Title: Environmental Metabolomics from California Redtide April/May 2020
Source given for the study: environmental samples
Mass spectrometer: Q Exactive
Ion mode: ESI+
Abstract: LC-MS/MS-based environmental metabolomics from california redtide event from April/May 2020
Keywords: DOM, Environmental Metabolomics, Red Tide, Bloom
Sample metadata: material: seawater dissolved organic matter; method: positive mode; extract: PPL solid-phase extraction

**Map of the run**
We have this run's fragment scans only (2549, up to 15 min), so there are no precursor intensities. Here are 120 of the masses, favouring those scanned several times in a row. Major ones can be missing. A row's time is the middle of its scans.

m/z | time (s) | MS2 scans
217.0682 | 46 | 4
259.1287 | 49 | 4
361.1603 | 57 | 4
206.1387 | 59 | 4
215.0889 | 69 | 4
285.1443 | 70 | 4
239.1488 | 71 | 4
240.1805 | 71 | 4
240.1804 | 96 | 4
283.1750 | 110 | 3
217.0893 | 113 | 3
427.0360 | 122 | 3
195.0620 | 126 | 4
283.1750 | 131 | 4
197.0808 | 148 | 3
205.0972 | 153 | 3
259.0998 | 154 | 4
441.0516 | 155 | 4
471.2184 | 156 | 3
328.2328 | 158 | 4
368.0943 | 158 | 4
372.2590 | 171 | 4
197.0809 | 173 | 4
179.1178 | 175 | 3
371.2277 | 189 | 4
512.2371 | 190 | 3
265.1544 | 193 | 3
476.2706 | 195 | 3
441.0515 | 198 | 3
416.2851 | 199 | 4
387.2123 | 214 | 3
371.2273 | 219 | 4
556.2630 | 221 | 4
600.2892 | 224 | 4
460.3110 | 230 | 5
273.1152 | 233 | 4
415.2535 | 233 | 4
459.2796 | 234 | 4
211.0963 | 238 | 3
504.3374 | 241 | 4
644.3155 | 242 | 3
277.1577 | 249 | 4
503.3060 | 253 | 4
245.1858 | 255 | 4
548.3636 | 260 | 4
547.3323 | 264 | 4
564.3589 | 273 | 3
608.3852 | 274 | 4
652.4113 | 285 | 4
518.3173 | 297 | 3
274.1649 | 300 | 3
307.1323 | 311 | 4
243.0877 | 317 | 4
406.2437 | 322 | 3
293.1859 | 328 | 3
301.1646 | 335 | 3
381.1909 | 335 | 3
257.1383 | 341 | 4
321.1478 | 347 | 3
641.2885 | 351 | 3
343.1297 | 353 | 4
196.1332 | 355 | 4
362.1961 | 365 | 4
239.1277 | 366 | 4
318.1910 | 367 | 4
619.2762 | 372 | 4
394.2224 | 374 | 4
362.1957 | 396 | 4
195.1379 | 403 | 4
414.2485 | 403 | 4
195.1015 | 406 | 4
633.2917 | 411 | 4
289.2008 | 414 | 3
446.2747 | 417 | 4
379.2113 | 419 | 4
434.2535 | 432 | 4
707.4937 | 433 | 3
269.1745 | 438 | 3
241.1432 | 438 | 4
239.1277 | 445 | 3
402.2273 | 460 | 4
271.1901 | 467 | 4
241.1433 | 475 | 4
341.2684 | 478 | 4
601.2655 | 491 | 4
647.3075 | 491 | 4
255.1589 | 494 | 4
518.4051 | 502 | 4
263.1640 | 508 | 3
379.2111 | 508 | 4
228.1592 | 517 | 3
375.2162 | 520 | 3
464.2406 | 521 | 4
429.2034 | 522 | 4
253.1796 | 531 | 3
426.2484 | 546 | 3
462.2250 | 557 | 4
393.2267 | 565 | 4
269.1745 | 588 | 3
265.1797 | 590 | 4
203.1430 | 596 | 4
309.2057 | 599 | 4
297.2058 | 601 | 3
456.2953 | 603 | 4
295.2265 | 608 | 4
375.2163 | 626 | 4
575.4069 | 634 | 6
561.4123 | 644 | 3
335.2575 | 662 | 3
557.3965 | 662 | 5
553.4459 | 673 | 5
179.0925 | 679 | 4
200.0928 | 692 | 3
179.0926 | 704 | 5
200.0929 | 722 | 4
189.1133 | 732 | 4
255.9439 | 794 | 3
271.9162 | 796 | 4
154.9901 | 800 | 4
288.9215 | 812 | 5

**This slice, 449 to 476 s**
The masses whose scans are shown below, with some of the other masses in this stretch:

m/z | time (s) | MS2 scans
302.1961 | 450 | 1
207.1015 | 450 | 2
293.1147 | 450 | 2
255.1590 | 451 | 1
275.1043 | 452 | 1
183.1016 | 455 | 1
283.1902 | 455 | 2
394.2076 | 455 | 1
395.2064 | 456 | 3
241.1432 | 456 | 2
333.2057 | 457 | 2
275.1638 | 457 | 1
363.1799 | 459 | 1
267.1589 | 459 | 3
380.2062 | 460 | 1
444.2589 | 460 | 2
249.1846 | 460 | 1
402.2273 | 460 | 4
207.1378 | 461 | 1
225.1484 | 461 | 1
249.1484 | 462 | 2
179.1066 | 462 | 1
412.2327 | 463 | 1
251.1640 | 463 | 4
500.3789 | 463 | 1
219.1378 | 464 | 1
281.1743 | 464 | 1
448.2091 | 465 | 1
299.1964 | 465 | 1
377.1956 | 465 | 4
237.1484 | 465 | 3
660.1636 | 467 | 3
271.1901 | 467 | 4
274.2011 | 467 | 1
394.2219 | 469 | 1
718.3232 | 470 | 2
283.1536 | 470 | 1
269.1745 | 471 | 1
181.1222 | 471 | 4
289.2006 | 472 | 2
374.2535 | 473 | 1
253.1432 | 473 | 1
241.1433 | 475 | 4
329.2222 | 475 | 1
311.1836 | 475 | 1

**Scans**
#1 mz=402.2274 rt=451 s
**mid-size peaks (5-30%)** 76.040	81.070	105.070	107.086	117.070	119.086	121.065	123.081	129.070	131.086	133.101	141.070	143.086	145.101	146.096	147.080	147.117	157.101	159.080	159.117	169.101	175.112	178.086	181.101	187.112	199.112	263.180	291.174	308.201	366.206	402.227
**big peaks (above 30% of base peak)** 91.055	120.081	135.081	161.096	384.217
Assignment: Ion formula C23H32NO5+; adduct and structure open. (p = 0.97).
Annotated peaks: 402.227 precursor | 384.217 C23H30NO4+ | 366.206 C23H28NO3+ | 308.201 C21H26NO+ | 291.174 C21H23O+ | 263.180 C20H23+ | 199.112 C14H15O+ | 187.112 C13H15O+ | 181.101 C14H13+ | 178.086 C10H12NO2+ | 175.112 C12H15O+ | 169.101 C13H13+ | 161.096 C11H13O+ | 159.117 C12H15+ | 159.080 C11H11O+ | 157.101 C12H13+ | 147.117 C11H15+ | 147.080 C10H11O+ | 146.096 C10H12N+ | 145.101 C11H13+ | 143.086 C11H11+ | 141.070 C11H9+ | 135.081 C9H11O+ | 131.086 C10H11+ | 129.070 C10H9+ | 121.065 C8H9O+ | 120.081 C8H10N+ | 119.086 C9H11+ | 117.070 C9H9+ | 107.086 C8H11+ | 105.070 C8H9+ | 91.055 C7H7+ | 81.070 C6H9+ | 76.040 C2H6NO2+

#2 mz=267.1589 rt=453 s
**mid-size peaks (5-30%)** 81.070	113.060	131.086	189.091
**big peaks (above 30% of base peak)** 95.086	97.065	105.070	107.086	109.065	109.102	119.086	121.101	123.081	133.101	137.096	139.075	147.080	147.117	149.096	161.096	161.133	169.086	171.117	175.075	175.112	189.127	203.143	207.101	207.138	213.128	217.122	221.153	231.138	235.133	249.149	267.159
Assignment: Ion formula C15H23O4+; adduct and structure open. (p = 1.00).
Annotated peaks: 267.159 precursor | 249.149 C15H21O3+ | 235.133 C14H19O3+ | 231.138 C15H19O2+ | 221.153 C14H21O2+ | 217.122 C14H17O2+ | 213.128 C15H17O+ | 207.138 C13H19O2+ | 207.101 C12H15O3+ | 203.143 C14H19O+ | 189.127 C13H17O+ | 189.091 C12H13O2+ | 175.112 C12H15O+ | 171.117 C13H15+ | 169.086 C9H13O3+ | 161.133 C12H17+ | 161.096 C11H13O+ | 149.096 C10H13O+ | 147.117 C11H15+ | 147.080 C10H11O+ | 139.075 C8H11O2+ | 137.096 C9H13O+ | 131.086 C10H11+ | 119.086 C9H11+ | 113.060 C6H9O2+ | 109.102 C8H13+ | 109.065 C7H9O+ | 107.086 C8H11+ | 105.070 C8H9+ | 97.065 C6H9O+ | 95.086 C7H11+ | 81.070 C6H9+

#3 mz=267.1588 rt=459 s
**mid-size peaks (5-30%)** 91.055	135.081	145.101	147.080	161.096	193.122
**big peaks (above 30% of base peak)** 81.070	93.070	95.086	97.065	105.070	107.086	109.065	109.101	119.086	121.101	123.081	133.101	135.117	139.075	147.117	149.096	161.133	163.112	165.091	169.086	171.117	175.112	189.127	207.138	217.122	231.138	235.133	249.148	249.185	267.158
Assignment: Ion formula C15H23O4+; adduct and structure open. (p = 1.00).
Annotated peaks: 267.158 precursor | 249.148 C15H21O3+ | 235.133 C14H19O3+ | 231.138 C15H19O2+ | 217.122 C14H17O2+ | 207.138 C13H19O2+ | 193.122 C12H17O2+ | 189.127 C13H17O+ | 175.112 C12H15O+ | 171.117 C13H15+ | 169.086 C9H13O3+ | 165.091 C10H13O2+ | 163.112 C11H15O+ | 161.133 C12H17+ | 161.096 C11H13O+ | 149.096 C10H13O+ | 147.117 C11H15+ | 147.080 C10H11O+ | 145.101 C11H13+ | 139.075 C8H11O2+ | 135.117 C10H15+ | 135.081 C9H11O+ | 119.086 C9H11+ | 109.101 C8H13+ | 109.065 C7H9O+ | 107.086 C8H11+ | 105.070 C8H9+ | 97.065 C6H9O+ | 95.086 C7H11+ | 93.070 C7H9+ | 91.055 C7H7+ | 81.070 C6H9+

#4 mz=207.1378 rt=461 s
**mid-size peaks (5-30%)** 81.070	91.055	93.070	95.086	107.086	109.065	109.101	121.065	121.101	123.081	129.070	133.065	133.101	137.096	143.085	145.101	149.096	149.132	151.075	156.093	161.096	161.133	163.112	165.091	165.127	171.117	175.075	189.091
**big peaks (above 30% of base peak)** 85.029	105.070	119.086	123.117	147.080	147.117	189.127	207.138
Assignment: Ion formula C13H19O2+; adduct and structure open. (p = 0.99).
Annotated peaks: 207.138 precursor | 189.127 C13H17O+ | 171.117 C13H15+ | 165.127 C11H17O+ | 165.091 C10H13O2+ | 163.112 C11H15O+ | 161.133 C12H17+ | 161.096 C11H13O+ | 156.093 C12H12+• | 151.075 C9H11O2+ | 149.132 C11H17+ | 149.096 C10H13O+ | 147.117 C11H15+ | 147.080 C10H11O+ | 145.101 C11H13+ | 143.085 C11H11+ | 137.096 C9H13O+ | 133.065 C9H9O+ | 129.070 C10H9+ | 123.117 C9H15+ | 121.065 C8H9O+ | 119.086 C9H11+ | 109.101 C8H13+ | 109.065 C7H9O+ | 107.086 C8H11+ | 105.070 C8H9+ | 95.086 C7H11+ | 93.070 C7H9+ | 91.055 C7H7+ | 85.029 C4H5O2+ | 81.070 C6H9+

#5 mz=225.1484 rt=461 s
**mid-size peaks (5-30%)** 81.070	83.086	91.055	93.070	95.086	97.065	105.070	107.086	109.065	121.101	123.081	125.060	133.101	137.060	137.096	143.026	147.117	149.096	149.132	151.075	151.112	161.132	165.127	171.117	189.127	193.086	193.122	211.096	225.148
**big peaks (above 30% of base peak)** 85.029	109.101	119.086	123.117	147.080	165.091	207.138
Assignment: Ion formula C13H21O3+; adduct and structure open. (p = 1.00).
Annotated peaks: 225.148 precursor | 207.138 C13H19O2+ | 193.122 C12H17O2+ | 189.127 C13H17O+ | 171.117 C13H15+ | 165.127 C11H17O+ | 165.091 C10H13O2+ | 161.132 C12H17+ | 151.112 C10H15O+ | 151.075 C9H11O2+ | 149.132 C11H17+ | 149.096 C10H13O+ | 147.117 C11H15+ | 147.080 C10H11O+ | 137.096 C9H13O+ | 137.060 C8H9O2+ | 125.060 C7H9O2+ | 123.117 C9H15+ | 119.086 C9H11+ | 109.101 C8H13+ | 109.065 C7H9O+ | 107.086 C8H11+ | 105.070 C8H9+ | 97.065 C6H9O+ | 95.086 C7H11+ | 93.070 C7H9+ | 91.055 C7H7+ | 85.029 C4H5O2+ | 83.086 C6H11+ | 81.070 C6H9+

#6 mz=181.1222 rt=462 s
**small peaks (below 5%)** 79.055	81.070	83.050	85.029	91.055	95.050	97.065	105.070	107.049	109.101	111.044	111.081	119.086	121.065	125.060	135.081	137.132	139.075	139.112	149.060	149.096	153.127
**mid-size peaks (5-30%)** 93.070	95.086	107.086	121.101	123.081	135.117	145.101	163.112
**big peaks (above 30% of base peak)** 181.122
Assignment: Neutral formula C11H16O2 ([M+H]+); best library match Dihydroactinidiolide, SMILES CC1(C)CCCC2(C)OC(=O)C=C12. A positional isomer or stereoisomer could give the same spectrum. Belongs to Organoheterocyclic compounds / Benzofurans.
Annotated peaks: 181.122 precursor | 163.112 C11H15O+ | 153.127 C10H17O+ | 145.101 C11H13+ | 139.075 C8H11O2+ | 137.132 C10H17+ | 135.117 C10H15+ | 125.060 C7H9O2+ | 121.065 C8H9O+ | 119.086 C9H11+ | 111.044 C6H7O2+ | 109.101 C8H13+ | 107.086 C8H11+ | 107.049 C7H7O+ | 105.070 C8H9+ | 97.065 C6H9O+ | 95.086 C7H11+ | 93.070 C7H9+ | 91.055 C7H7+ | 81.070 C6H9+ | 79.055 C6H7+

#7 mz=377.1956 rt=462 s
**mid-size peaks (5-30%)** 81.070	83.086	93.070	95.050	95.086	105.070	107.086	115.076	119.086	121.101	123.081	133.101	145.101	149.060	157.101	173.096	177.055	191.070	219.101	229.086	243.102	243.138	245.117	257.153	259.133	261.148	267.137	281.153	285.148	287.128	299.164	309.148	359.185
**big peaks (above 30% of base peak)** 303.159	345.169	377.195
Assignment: Ion formula C21H29O6+; adduct and structure open. (p = 1.00).
Annotated peaks: 377.195 precursor | 359.185 C21H27O5+ | 345.169 C20H25O5+ | 309.148 C20H21O3+ | 303.159 C18H23O4+ | 299.164 C19H23O3+ | 287.128 C17H19O4+ | 285.148 C18H21O3+ | 281.153 C19H21O2+ | 267.137 C18H19O2+ | 261.148 C16H21O3+ | 259.133 C16H19O3+ | 245.117 C15H17O3+ | 243.138 C16H19O2+ | 243.102 C15H15O3+ | 229.086 C14H13O3+ | 219.101 C13H15O3+ | 191.070 C11H11O3+ | 177.055 C10H9O3+ | 173.096 C12H13O+ | 157.101 C12H13+ | 149.060 C9H9O2+ | 145.101 C11H13+ | 119.086 C9H11+ | 115.076 C6H11O2+ | 107.086 C8H11+ | 105.070 C8H9+ | 95.086 C7H11+ | 95.050 C6H7O+ | 93.070 C7H9+ | 83.086 C6H11+ | 81.070 C6H9+

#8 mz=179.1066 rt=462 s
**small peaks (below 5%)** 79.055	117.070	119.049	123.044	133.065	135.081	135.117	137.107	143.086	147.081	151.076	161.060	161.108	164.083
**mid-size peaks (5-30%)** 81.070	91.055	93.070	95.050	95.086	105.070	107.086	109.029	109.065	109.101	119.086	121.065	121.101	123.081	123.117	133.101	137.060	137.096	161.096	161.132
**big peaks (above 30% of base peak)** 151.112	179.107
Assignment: Ion formula C11H15O2+; adduct and structure open. (p = 1.00).
Annotated peaks: 179.107 precursor | 161.096 C11H13O+ | 151.112 C10H15O+ | 151.076 C9H11O2+ | 147.081 C10H11O+ | 143.086 C11H11+ | 137.096 C9H13O+ | 137.060 C8H9O2+ | 135.117 C10H15+ | 133.065 C9H9O+ | 123.117 C9H15+ | 123.044 C7H7O2+ | 121.065 C8H9O+ | 119.086 C9H11+ | 119.049 C8H7O+ | 109.101 C8H13+ | 109.065 C7H9O+ | 109.029 C6H5O2+ | 107.086 C8H11+ | 105.070 C8H9+ | 95.086 C7H11+ | 95.050 C6H7O+ | 93.070 C7H9+ | 91.055 C7H7+ | 81.070 C6H9+ | 79.055 C6H7+

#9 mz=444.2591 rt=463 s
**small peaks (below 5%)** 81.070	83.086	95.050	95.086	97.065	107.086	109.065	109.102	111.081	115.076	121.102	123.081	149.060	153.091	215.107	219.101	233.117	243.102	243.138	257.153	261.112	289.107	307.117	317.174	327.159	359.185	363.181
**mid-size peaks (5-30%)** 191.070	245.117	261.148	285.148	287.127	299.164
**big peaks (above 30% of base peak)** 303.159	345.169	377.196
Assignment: C22H38NO8+; most likely C22H34O8 as [M+NH4]+. No structure assigned. (p = 0.92).
Annotated peaks: 377.196 C21H29O6+ | 345.169 C20H25O5+ | 327.159 C20H23O4+ | 299.164 C19H23O3+ | 191.070 C11H11O3+ | 153.091 C9H13O2+ | 107.086 C8H11+ | 83.086 C6H11+

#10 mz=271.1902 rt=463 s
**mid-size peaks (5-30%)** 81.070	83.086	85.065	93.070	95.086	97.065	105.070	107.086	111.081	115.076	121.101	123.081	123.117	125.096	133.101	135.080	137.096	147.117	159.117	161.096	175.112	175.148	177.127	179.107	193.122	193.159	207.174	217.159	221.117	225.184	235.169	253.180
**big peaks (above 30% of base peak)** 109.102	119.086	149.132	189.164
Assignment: C15H27O4+; most likely C15H26O4 as [M+H]+. No structure assigned. (p = 0.91).
Annotated peaks: 253.180 C15H25O3+ | 235.169 C15H23O2+ | 225.184 C14H25O2+ | 217.159 C15H21O+ | 207.174 C14H23O+ | 193.159 C13H21O+ | 193.122 C12H17O2+ | 189.164 C14H21+ | 177.127 C12H17O+ | 175.148 C13H19+ | 175.112 C12H15O+ | 159.117 C12H15+ | 149.132 C11H17+ | 147.117 C11H15+ | 137.096 C9H13O+ | 135.080 C9H11O+ | 125.096 C8H13O+ | 123.117 C9H15+ | 119.086 C9H11+ | 115.076 C6H11O2+ | 111.081 C7H11O+ | 109.102 C8H13+ | 107.086 C8H11+ | 105.070 C8H9+ | 97.065 C6H9O+ | 95.086 C7H11+ | 93.070 C7H9+ | 85.065 C5H9O+ | 83.086 C6H11+ | 81.070 C6H9+

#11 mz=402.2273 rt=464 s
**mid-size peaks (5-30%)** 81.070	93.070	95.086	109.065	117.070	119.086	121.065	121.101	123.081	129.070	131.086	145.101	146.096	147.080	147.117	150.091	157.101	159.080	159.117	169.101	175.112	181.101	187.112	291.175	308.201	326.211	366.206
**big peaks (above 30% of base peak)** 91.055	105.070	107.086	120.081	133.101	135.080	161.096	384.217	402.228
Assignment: Ion formula C23H32NO5+; adduct and structure open. (p = 0.97).
Annotated peaks: 402.228 precursor | 384.217 C23H30NO4+ | 366.206 C23H28NO3+ | 326.211 C21H28NO2+ | 308.201 C21H26NO+ | 291.175 C21H23O+ | 187.112 C13H15O+ | 181.101 C14H13+ | 175.112 C12H15O+ | 169.101 C13H13+ | 161.096 C11H13O+ | 159.117 C12H15+ | 159.080 C11H11O+ | 157.101 C12H13+ | 150.091 C9H12NO+ | 147.117 C11H15+ | 147.080 C10H11O+ | 146.096 C10H12N+ | 145.101 C11H13+ | 135.080 C9H11O+ | 131.086 C10H11+ | 129.070 C10H9+ | 121.065 C8H9O+ | 120.081 C8H10N+ | 119.086 C9H11+ | 117.070 C9H9+ | 109.065 C7H9O+ | 107.086 C8H11+ | 105.070 C8H9+ | 95.086 C7H11+ | 93.070 C7H9+ | 91.055 C7H7+ | 81.070 C6H9+

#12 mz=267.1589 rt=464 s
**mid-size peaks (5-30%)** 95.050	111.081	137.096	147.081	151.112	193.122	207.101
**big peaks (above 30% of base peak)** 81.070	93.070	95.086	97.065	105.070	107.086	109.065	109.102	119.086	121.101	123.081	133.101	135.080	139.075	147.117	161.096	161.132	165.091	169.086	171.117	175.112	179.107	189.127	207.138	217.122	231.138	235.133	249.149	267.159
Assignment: Ion formula C15H23O4+; adduct and structure open. (p = 1.00).
Annotated peaks: 267.159 precursor | 249.149 C15H21O3+ | 235.133 C14H19O3+ | 231.138 C15H19O2+ | 217.122 C14H17O2+ | 207.138 C13H19O2+ | 207.101 C12H15O3+ | 193.122 C12H17O2+ | 189.127 C13H17O+ | 179.107 C11H15O2+ | 175.112 C12H15O+ | 171.117 C13H15+ | 169.086 C9H13O3+ | 165.091 C10H13O2+ | 161.132 C12H17+ | 161.096 C11H13O+ | 151.112 C10H15O+ | 147.117 C11H15+ | 147.081 C10H11O+ | 139.075 C8H11O2+ | 137.096 C9H13O+ | 135.080 C9H11O+ | 119.086 C9H11+ | 111.081 C7H11O+ | 109.102 C8H13+ | 109.065 C7H9O+ | 107.086 C8H11+ | 105.070 C8H9+ | 97.065 C6H9O+ | 95.086 C7H11+ | 95.050 C6H7O+ | 93.070 C7H9+ | 81.070 C6H9+

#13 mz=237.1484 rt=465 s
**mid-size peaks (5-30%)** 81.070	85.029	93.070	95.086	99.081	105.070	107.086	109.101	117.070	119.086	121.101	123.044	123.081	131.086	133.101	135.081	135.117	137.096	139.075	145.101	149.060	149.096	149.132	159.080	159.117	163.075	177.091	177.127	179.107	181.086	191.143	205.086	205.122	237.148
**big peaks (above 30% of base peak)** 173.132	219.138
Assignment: C14H21O3+; most likely C14H20O3 as [M+H]+. No structure assigned. (p = 0.93).
Annotated peaks: 237.148 precursor | 219.138 C14H19O2+ | 205.122 C13H17O2+ | 191.143 C13H19O+ | 181.086 C10H13O3+ | 179.107 C11H15O2+ | 177.127 C12H17O+ | 177.091 C11H13O2+ | 173.132 C13H17+ | 163.075 C10H11O2+ | 159.117 C12H15+ | 159.080 C11H11O+ | 149.132 C11H17+ | 149.096 C10H13O+ | 149.060 C9H9O2+ | 145.101 C11H13+ | 139.075 C8H11O2+ | 137.096 C9H13O+ | 135.117 C10H15+ | 135.081 C9H11O+ | 131.086 C10H11+ | 123.044 C7H7O2+ | 119.086 C9H11+ | 117.070 C9H9+ | 109.101 C8H13+ | 107.086 C8H11+ | 105.070 C8H9+ | 99.081 C6H11O+ | 95.086 C7H11+ | 93.070 C7H9+ | 85.029 C4H5O2+ | 81.070 C6H9+

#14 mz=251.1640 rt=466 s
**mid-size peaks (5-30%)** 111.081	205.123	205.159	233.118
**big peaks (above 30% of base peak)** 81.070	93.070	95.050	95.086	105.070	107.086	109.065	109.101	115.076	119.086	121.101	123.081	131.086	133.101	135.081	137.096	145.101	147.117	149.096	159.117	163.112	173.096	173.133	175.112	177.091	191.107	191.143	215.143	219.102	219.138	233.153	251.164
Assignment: C15H23O3+; most likely C15H22O3 as [M+H]+. No structure assigned. (p = 0.90).
Annotated peaks: 251.164 precursor | 233.153 C15H21O2+ | 219.138 C14H19O2+ | 215.143 C15H19O+ | 205.159 C14H21O+ | 205.123 C13H17O2+ | 191.143 C13H19O+ | 191.107 C12H15O2+ | 177.091 C11H13O2+ | 175.112 C12H15O+ | 173.133 C13H17+ | 173.096 C12H13O+ | 163.112 C11H15O+ | 159.117 C12H15+ | 149.096 C10H13O+ | 147.117 C11H15+ | 145.101 C11H13+ | 137.096 C9H13O+ | 135.081 C9H11O+ | 131.086 C10H11+ | 119.086 C9H11+ | 115.076 C6H11O2+ | 111.081 C7H11O+ | 109.101 C8H13+ | 109.065 C7H9O+ | 107.086 C8H11+ | 105.070 C8H9+ | 95.086 C7H11+ | 95.050 C6H7O+ | 93.070 C7H9+ | 81.070 C6H9+

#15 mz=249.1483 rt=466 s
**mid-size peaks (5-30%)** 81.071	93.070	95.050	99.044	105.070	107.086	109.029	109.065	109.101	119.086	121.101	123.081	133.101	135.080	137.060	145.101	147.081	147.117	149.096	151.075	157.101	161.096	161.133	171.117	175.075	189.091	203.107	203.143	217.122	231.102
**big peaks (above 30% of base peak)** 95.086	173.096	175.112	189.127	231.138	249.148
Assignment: Ion formula C15H21O3+; adduct and structure open. (p = 1.00). Likely class: Prenol lipids.
Annotated peaks: 249.148 precursor | 231.138 C15H19O2+ | 217.122 C14H17O2+ | 203.143 C14H19O+ | 203.107 C13H15O2+ | 189.127 C13H17O+ | 189.091 C12H13O2+ | 175.112 C12H15O+ | 175.075 C11H11O2+ | 173.096 C12H13O+ | 171.117 C13H15+ | 161.133 C12H17+ | 161.096 C11H13O+ | 157.101 C12H13+ | 151.075 C9H11O2+ | 149.096 C10H13O+ | 147.117 C11H15+ | 147.081 C10H11O+ | 145.101 C11H13+ | 137.060 C8H9O2+ | 135.080 C9H11O+ | 119.086 C9H11+ | 109.101 C8H13+ | 109.065 C7H9O+ | 109.029 C6H5O2+ | 107.086 C8H11+ | 105.070 C8H9+ | 99.044 C5H7O2+ | 95.086 C7H11+ | 95.050 C6H7O+ | 93.070 C7H9+ | 81.071 C6H9+

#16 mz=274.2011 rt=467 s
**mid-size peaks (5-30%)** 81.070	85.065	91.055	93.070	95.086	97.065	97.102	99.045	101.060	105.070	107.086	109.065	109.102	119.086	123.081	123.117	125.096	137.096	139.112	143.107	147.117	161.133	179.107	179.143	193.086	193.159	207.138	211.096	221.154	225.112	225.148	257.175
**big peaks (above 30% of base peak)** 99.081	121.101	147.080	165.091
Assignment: C14H28NO4+; most likely C14H24O4 as [M+NH4]+. No structure assigned. (p = 0.85).
Annotated peaks: 257.175 C14H25O4+ | 221.154 C14H21O2+ | 207.138 C13H19O2+ | 193.159 C13H21O+ | 179.143 C12H19O+ | 179.107 C11H15O2+ | 161.133 C12H17+ | 147.117 C11H15+ | 147.080 C10H11O+ | 143.107 C8H15O2+ | 139.112 C9H15O+ | 137.096 C9H13O+ | 125.096 C8H13O+ | 123.117 C9H15+ | 119.086 C9H11+ | 109.102 C8H13+ | 109.065 C7H9O+ | 107.086 C8H11+ | 105.070 C8H9+ | 101.060 C5H9O2+ | 99.081 C6H11O+ | 99.045 C5H7O2+ | 97.102 C7H13+ | 97.065 C6H9O+ | 95.086 C7H11+ | 93.070 C7H9+ | 91.055 C7H7+ | 85.065 C5H9O+ | 81.070 C6H9+

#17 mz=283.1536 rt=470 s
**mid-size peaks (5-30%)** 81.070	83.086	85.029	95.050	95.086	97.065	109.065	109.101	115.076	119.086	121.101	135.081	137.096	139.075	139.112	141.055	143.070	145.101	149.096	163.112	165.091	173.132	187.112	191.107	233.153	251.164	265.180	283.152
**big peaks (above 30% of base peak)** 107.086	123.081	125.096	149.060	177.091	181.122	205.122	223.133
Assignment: C15H23O5+; most likely C15H22O5 as [M+H]+. No structure assigned. (p = 0.84).
Annotated peaks: 283.152 precursor | 223.133 C13H19O3+ | 205.122 C13H17O2+ | 191.107 C12H15O2+ | 187.112 C13H15O+ | 181.122 C11H17O2+ | 177.091 C11H13O2+ | 173.132 C13H17+ | 165.091 C10H13O2+ | 163.112 C11H15O+ | 149.096 C10H13O+ | 149.060 C9H9O2+ | 145.101 C11H13+ | 143.070 C7H11O3+ | 141.055 C7H9O3+ | 139.112 C9H15O+ | 139.075 C8H11O2+ | 137.096 C9H13O+ | 135.081 C9H11O+ | 125.096 C8H13O+ | 119.086 C9H11+ | 115.076 C6H11O2+ | 109.101 C8H13+ | 109.065 C7H9O+ | 107.086 C8H11+ | 97.065 C6H9O+ | 95.086 C7H11+ | 95.050 C6H7O+ | 85.029 C4H5O2+ | 83.086 C6H11+ | 81.070 C6H9+

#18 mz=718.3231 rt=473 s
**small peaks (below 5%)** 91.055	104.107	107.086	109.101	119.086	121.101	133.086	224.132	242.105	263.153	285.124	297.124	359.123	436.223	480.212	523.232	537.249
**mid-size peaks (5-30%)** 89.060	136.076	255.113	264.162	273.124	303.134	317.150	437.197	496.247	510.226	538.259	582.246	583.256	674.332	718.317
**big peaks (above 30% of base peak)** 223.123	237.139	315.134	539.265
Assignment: Small ions: 136.076 C8H10NO+, 89.060 C4H9O2+. Often a marker: 136.076 (tyrosine immonium); isomers are possible.

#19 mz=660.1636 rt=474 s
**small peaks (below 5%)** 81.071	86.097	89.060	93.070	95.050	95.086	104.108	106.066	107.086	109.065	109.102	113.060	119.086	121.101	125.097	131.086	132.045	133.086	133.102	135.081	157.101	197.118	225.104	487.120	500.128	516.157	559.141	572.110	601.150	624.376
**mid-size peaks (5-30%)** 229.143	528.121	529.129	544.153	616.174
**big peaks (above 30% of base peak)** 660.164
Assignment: Mass differences fit CO2 to 616.174, C5H8O4 to 528.121. Small ions: 157.101 C12H13+, 135.081 C9H11O+, 131.086 C10H11+, 119.086 C9H11+, 113.060 C6H9O2+, 109.102 C8H13+, 109.065 C7H9O+, 95.086 C7H11+, 95.050 C6H7O+, 93.070 C7H9+.

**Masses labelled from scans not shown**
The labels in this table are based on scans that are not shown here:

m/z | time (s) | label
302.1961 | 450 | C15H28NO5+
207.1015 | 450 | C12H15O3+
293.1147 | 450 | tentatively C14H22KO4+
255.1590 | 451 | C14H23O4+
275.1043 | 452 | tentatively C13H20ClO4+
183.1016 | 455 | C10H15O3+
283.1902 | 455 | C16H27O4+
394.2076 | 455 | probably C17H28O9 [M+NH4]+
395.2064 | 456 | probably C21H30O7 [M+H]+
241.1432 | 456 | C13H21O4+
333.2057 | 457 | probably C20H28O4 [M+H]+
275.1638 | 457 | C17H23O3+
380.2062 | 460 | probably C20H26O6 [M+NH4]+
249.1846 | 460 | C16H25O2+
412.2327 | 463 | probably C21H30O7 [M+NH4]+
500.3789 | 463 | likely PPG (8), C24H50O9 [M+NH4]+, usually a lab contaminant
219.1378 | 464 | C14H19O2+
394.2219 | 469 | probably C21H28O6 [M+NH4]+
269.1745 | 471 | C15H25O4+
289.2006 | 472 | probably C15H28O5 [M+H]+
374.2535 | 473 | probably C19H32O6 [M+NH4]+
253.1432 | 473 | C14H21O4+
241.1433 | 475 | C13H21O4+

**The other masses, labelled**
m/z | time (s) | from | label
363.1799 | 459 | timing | probably [M+H]+ of the molecule that gives 380.2062 (C20H26O6)
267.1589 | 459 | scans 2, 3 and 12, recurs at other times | C15H23O4+ (perhaps background, or a peak's tail)
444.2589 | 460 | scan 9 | probably C22H34O8 [M+NH4]+
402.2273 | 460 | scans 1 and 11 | C23H32NO5+
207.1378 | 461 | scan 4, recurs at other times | C13H19O2+ (perhaps background, or a peak's tail)
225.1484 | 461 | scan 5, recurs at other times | C13H21O3+ (perhaps background, or a peak's tail)
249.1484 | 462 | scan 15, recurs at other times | C15H21O3+ (perhaps background, or a peak's tail)
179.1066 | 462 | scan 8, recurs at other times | C11H15O2+ (perhaps background, or a peak's tail)
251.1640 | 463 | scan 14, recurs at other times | probably C15H22O3 [M+H]+ (perhaps background, or a peak's tail)
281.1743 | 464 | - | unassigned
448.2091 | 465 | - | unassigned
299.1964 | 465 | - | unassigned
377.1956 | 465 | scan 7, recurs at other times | C21H29O6+ (perhaps background, or a peak's tail)
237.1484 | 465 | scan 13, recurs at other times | probably C14H20O3 [M+H]+ (perhaps background, or a peak's tail)
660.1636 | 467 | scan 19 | unassigned
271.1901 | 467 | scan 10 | probably C15H26O4 [M+H]+
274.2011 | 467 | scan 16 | probably C14H24O4 [M+NH4]+
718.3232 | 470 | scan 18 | unassigned
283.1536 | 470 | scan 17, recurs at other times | probably C15H22O5 [M+H]+ (perhaps background, or a peak's tail)
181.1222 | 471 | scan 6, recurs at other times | putatively Dihydroactinidiolide, C11H16O2 [M+H]+ (perhaps background, or a peak's tail)
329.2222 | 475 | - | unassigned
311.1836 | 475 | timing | probably [M+Na]+ of the molecule that gives 289.2006 (C15H28O5)

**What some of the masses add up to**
- At 460 s, 2 masses probably come from one molecule, C20H26O6: 380.2062 [M+NH4]+ and 363.1799 [M+H]+.
- At 472 s, 2 masses probably come from one molecule, C15H28O5: 289.2006 [M+H]+ and 311.1836 [M+Na]+.